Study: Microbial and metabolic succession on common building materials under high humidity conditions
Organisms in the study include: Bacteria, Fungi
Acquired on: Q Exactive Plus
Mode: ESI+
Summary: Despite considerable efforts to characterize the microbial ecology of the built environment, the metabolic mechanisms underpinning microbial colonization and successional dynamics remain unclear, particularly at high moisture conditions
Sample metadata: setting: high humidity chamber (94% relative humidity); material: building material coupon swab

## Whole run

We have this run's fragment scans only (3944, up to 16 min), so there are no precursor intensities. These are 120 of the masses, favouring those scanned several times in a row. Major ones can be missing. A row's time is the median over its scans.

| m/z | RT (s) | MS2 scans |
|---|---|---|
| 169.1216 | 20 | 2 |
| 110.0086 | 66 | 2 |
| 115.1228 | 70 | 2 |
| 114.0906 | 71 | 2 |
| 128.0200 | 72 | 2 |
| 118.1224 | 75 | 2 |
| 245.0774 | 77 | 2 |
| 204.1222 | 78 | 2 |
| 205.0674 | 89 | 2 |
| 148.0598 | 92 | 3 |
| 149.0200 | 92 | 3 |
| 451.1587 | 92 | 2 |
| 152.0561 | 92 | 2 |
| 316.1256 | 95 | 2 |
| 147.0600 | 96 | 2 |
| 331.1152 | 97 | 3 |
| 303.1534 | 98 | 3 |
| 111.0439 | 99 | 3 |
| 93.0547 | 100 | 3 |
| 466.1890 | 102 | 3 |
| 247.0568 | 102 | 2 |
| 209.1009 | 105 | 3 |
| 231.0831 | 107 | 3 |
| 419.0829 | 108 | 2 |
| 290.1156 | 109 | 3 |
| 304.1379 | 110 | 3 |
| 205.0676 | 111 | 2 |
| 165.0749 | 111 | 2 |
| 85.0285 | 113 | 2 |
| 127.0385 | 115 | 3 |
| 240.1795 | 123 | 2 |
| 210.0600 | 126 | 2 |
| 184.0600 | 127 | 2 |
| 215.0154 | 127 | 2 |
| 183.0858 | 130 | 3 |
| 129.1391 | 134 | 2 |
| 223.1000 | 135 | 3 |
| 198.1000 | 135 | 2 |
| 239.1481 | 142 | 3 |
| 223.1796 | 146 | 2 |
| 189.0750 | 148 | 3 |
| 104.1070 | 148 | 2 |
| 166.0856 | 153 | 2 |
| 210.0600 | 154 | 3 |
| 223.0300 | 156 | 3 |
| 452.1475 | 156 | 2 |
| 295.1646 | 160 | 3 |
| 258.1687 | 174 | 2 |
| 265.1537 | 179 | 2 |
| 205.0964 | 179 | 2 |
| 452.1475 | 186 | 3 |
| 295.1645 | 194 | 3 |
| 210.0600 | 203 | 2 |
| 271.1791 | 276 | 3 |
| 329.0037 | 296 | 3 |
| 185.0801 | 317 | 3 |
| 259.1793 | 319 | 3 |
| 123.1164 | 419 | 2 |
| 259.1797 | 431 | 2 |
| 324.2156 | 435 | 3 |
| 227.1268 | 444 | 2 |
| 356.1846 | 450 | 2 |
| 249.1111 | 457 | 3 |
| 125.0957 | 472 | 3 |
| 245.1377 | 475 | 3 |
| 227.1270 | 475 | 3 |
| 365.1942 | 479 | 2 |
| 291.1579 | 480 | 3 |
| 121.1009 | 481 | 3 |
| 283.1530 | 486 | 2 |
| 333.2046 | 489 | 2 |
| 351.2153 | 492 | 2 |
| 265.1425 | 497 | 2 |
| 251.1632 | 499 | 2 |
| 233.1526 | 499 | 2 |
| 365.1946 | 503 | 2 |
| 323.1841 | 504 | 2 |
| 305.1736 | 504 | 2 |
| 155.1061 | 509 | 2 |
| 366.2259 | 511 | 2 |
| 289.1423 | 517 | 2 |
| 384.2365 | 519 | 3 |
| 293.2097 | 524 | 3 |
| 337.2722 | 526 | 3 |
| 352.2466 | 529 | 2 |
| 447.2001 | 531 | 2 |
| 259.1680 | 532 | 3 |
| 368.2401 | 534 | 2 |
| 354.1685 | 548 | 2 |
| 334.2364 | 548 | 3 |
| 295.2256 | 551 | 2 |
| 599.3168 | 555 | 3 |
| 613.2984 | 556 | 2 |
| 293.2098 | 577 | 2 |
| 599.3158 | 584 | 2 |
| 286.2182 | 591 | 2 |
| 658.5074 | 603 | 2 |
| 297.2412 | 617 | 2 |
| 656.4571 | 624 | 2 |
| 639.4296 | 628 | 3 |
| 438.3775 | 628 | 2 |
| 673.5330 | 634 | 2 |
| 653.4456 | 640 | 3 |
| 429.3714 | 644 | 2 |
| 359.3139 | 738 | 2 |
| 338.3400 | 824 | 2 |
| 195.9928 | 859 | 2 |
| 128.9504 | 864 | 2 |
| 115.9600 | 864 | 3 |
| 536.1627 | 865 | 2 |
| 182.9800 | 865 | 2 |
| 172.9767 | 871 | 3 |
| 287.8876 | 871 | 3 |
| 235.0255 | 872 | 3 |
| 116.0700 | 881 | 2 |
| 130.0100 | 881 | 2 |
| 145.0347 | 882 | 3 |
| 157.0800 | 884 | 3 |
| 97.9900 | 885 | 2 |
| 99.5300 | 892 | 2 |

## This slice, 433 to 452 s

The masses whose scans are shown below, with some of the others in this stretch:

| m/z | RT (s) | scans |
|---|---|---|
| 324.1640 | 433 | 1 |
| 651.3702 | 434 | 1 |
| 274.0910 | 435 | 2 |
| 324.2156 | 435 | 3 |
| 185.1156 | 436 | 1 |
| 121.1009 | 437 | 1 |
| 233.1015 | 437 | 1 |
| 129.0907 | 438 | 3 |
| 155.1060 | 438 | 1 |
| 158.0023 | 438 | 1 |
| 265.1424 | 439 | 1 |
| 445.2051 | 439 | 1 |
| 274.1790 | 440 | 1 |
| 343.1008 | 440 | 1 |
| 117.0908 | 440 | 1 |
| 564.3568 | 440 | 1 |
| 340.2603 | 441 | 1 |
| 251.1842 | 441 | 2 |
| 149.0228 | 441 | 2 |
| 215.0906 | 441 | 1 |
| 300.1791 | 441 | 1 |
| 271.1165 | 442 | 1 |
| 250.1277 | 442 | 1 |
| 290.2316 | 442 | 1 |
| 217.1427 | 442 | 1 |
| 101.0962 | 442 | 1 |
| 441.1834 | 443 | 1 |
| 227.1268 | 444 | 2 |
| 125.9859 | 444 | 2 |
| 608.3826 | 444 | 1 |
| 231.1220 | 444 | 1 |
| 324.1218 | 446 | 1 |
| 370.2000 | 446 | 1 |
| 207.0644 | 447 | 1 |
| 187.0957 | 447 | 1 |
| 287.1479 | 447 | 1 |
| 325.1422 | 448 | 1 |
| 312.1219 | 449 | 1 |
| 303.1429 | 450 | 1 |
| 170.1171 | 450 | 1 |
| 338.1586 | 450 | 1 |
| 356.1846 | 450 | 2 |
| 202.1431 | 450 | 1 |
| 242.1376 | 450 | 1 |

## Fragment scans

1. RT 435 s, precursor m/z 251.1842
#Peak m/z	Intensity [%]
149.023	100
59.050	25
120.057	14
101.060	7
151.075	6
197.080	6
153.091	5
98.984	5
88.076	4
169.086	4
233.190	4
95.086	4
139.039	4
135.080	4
Low-mass fragments fit 59.050 C3H7O+. No formula scored well. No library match.

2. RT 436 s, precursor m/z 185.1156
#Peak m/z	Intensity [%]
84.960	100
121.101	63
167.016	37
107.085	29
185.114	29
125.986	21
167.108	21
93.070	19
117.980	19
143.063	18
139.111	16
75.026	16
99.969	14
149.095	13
Losses from the precursor: 2 H2O to 149.095, CH2O2 to 139.111, CH2O2 + H2O to 121.101. Ion C10H17O3+, likely [M+H]+ of C10H16O3; structure open. Some main peaks are unassigned, so the spectrum may be mixed.

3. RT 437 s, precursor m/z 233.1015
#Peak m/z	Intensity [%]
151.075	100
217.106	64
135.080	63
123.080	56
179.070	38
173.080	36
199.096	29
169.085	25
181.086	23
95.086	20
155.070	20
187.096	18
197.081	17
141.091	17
Ion C10H17O6+, likely [M+H]+ of C10H16O6; structure open.

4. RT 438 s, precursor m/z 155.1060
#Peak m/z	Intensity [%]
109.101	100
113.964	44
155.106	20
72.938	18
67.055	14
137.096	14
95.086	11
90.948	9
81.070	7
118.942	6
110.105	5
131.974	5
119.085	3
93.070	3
Losses from the precursor: H2O to 137.096, CH2O2 to 109.101, C2H4O2 to 95.086. Ion C9H15O2+, likely [M+H]+ of C9H14O2; structure open.

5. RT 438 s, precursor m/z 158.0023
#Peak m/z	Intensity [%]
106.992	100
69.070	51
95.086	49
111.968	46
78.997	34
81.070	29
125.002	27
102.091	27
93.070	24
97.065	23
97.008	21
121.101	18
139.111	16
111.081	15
No formula scored well. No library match.

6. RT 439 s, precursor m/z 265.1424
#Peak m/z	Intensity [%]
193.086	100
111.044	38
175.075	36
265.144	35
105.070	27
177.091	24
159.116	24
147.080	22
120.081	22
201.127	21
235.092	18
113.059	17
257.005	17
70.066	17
Losses from the precursor: CH2O2 + H2O to 201.127. Low-mass fragments fit 159.116 C12H15+, 120.081 C8H10N+, 111.044 C6H7O2+, 105.070 C8H9+, 70.066 C4H8N+. Commonly read as 120.081 (phenylalanine immonium), 70.066 (proline immonium), though other structures fit. No formula scored well. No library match.

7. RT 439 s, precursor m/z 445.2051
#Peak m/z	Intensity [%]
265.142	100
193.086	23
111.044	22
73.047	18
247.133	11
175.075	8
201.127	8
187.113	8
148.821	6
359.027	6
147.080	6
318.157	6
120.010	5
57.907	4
Losses from the precursor: C6H12O6 to 265.142. Tentatively dihydrophaseic acid 4-O-glucoside, CC(C=CC1(O)C2(C)COC1(C)CC(OC1OC(CO)C(O)C(O)C1O)C2)=CC(=O)O or a related isomer (C21H32O10, [M+H]+).

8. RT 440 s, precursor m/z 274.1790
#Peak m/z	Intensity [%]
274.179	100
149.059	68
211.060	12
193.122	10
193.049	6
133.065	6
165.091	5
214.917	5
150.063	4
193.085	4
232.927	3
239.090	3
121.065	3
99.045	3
Composition C17H24NO2+; not identified further.

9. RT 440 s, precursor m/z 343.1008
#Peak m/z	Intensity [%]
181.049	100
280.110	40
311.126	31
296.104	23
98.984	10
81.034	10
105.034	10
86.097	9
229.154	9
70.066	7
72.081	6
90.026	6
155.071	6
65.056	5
Losses from the precursor: C6H10O5 to 181.049. Tentative composition C15H19O9+. A better scan would help confirm this. Some main peaks are unassigned, so the spectrum may be mixed.

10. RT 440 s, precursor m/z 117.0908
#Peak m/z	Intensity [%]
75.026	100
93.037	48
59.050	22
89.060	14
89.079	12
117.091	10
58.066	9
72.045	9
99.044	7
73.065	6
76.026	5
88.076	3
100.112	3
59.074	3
Losses from the precursor: C2H4 to 89.060. Ion C6H13O2+, likely [M+H]+ of C6H12O2; structure open. Some main peaks are unassigned, so the spectrum may be mixed.

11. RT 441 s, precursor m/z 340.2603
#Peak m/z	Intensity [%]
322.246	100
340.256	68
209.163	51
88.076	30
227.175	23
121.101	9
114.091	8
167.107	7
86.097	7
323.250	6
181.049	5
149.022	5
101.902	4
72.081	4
Low-mass fragments fit 167.107 C10H15O2+, 121.101 C9H13+, 114.091 C6H12NO+, 88.076 C4H10NO+, 86.097 C5H12N+. No formula scored well. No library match.

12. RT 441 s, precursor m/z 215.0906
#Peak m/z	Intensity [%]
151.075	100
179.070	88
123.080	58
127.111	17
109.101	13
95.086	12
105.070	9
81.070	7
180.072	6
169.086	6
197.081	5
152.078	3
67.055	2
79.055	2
Elutes with scan 3, and the two masses fit one molecule, C10H16O6, as [M+H]+ there and [M+H-H2O]+ here. So this ion is probably C10H15O5+.

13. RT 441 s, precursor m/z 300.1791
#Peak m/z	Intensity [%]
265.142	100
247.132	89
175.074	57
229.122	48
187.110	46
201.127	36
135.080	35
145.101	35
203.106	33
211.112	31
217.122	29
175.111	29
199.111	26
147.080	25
Ion C15H26NO5+, likely [M+NH4]+ of C15H22O5; structure open.

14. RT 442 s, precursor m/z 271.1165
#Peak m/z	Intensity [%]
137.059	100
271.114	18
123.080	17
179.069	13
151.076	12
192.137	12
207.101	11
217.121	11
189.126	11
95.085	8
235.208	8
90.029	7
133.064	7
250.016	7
Losses from the precursor: CH2O2 + H2O to 207.101. Tentative composition C13H19O6+.
Chance of each structure for C13H18O6 [M+H]+: 0.17 C=CC1(C)CC(CCC(=O)OC)(C(=O)OC)C(=O)O1; 0.11 COC(=O)CC1C(O)=C(O)C=CC1(C)CC(=O)OC; 0.72 none of these

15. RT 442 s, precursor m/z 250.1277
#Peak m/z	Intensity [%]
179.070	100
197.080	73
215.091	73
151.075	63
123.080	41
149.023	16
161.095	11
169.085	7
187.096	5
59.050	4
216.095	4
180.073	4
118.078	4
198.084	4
Ion C10H20NO6+, likely [M+NH4]+ of C10H16O6; structure open.

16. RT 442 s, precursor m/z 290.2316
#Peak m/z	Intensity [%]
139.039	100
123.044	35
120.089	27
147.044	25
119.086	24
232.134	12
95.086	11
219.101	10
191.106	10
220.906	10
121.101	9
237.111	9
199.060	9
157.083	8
Tentative composition C15H32NO4+.

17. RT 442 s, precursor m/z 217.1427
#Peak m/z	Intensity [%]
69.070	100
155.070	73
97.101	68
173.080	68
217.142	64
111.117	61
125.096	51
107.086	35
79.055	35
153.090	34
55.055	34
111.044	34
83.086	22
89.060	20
Tentatively 10-Methoxy-10-oxodecanoic acid, COC(=O)CCCCCCCCC(=O)O or a related isomer (C11H20O4, [M+H]+).

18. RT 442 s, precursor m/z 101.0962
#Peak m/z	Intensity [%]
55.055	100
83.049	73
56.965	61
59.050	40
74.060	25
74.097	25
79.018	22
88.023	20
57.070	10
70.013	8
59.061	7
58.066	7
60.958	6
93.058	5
Losses from the precursor: C3H6 to 59.050, C2H6O to 55.055. Tentative composition C6H13O+. A better scan would help confirm this.

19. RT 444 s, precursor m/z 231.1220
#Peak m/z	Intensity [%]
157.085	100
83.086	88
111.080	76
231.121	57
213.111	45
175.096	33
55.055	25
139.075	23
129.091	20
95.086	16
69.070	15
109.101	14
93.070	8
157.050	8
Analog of Suberyl glycine (O=C(O)CCCCCCC(=O)NCC(=O)O); mass difference -0.9952, +CH -N. Formula C11H18O5, [M+H]+. The scaffold is a hypothesis.

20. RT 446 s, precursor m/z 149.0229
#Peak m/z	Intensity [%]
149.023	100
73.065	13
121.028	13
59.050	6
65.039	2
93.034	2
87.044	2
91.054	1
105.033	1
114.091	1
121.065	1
Losses from the precursor: CO to 121.028. Composition C8H5O3+; not identified further.

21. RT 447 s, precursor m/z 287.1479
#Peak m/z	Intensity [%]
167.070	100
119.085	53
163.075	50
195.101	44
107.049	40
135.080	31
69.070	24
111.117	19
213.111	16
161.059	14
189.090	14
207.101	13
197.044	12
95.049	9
Losses from the precursor: C6H8O6 to 111.117. Ion C14H23O6+, likely [M+H]+ of C14H22O6; structure open.
Chance of each structure for C14H22O6 [M+H]+: 0.24 COc1cc(CCCO)cc(OC)c1OC(CO)CO; 0.76 none of these

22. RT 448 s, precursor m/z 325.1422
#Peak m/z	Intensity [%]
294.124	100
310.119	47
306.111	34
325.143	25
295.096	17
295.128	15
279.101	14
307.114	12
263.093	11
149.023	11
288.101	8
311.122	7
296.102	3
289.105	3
Losses from the precursor: C2H6O to 279.101. Ion C20H21O4+, likely [M+H]+ of C20H20O4; structure open.

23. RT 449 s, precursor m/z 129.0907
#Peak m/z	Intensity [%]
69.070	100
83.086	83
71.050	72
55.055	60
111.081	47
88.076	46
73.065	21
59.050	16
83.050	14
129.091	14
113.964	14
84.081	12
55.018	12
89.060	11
Losses from the precursor: H2O to 111.081, CH2O2 to 83.086, C2H6O to 83.050, C2H4O2 to 69.070. Low-mass fragments fit 111.081 C7H11O+, 83.086 C6H11+, 71.050 C4H7O+, 69.070 C5H9+, 55.055 C4H7+. No formula scored well. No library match.

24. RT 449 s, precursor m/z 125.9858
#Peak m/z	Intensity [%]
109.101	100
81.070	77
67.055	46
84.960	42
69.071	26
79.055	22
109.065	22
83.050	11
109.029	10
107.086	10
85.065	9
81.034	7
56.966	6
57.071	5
No formula scored well. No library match.

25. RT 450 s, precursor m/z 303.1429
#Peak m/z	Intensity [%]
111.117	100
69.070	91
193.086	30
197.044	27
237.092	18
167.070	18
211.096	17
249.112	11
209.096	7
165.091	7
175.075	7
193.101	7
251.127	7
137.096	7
Losses from the precursor: 3 H2O to 249.112. Ion C14H23O7+, likely [M+H]+ of C14H22O7; structure open.

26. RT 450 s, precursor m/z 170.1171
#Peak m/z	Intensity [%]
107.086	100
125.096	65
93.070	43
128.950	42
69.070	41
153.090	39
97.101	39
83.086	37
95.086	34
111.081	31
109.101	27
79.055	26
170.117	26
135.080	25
Ion C9H16NO2+, likely [M+H]+ of C9H15NO2; structure open.

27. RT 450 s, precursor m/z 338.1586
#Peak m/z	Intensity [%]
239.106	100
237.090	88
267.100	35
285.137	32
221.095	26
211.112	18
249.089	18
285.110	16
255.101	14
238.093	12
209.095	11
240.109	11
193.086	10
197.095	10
Composition C17H24NO6+; not identified further.

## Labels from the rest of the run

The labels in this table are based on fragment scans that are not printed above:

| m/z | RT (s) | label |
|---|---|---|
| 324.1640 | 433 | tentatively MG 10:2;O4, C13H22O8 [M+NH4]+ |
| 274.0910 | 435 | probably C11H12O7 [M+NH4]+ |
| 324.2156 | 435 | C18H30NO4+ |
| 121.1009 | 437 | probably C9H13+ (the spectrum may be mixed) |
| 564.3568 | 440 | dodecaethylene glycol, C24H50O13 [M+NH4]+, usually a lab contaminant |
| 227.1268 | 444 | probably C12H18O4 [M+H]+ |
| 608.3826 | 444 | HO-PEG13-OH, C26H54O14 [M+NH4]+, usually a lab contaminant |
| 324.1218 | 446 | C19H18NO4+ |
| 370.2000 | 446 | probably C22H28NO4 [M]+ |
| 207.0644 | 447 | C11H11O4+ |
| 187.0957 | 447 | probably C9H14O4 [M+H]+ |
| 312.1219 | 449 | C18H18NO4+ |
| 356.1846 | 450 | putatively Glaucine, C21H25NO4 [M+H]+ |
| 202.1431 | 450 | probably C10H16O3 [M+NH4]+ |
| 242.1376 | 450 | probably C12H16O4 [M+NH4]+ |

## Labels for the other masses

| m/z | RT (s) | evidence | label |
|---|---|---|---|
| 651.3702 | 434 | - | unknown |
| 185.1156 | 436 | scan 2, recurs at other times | probably C10H16O3 [M+H]+ (the spectrum may be mixed) (perhaps background, or a peak's tail) |
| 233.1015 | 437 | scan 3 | probably C10H16O6 [M+H]+ |
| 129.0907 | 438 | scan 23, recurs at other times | unknown (perhaps background, or a peak's tail) |
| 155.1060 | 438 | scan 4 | probably C9H14O2 [M+H]+ |
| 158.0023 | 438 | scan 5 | unknown |
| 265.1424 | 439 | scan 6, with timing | probably [M+H-H2O]+ of the molecule that gives 300.1791 (C15H22O5) |
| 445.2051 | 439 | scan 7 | tentatively dihydrophaseic acid 4-O-glucoside or an isomer, C21H32O10 [M+H]+ |
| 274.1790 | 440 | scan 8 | C17H24NO2+ |
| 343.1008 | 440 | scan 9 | tentatively C15H19O9+ (the spectrum may be mixed) |
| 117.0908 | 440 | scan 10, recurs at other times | probably C6H12O2 [M+H]+ (the spectrum may be mixed) (perhaps background, or a peak's tail) |
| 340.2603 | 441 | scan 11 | unknown |
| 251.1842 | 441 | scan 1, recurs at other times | unknown (perhaps background, or a peak's tail) |
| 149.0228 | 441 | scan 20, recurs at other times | probably C8H5O3+ (perhaps background, or a peak's tail) |
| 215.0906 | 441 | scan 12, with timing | probably [M+H-H2O]+ of the molecule that gives 233.1015 (C10H16O6) |
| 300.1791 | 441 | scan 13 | probably C15H22O5 [M+NH4]+ |
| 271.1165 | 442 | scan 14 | tentatively C13H19O6+ |
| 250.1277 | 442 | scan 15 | probably C10H16O6 [M+NH4]+ |
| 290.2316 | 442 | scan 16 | tentatively C15H32NO4+ |
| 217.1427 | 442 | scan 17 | tentatively 10-Methoxy-10-oxodecanoic acid or an isomer, C11H20O4 [M+H]+, usually a lab contaminant |
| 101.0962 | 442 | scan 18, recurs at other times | tentatively C6H13O+ (perhaps background, or a peak's tail) |
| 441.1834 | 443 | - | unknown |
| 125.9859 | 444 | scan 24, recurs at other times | unknown (perhaps background, or a peak's tail) |
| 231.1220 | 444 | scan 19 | probably C11H18O5 [M+H]+ |
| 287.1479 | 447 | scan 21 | probably C14H22O6 [M+H]+ |
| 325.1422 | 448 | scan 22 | probably C20H20O4 [M+H]+ |
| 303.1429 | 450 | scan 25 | probably C14H22O7 [M+H]+ |
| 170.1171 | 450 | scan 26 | probably C9H15NO2 [M+H]+ |
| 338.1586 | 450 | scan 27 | C17H24NO6+ |

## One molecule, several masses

- At 437 s, 2 masses probably come from one molecule, C10H16O6: 233.1015 [M+H]+ and 215.0906 [M+H-H2O]+.
- At 441 s, 2 masses probably come from one molecule, C15H22O5: 300.1791 [M+NH4]+ and 265.1424 [M+H-H2O]+.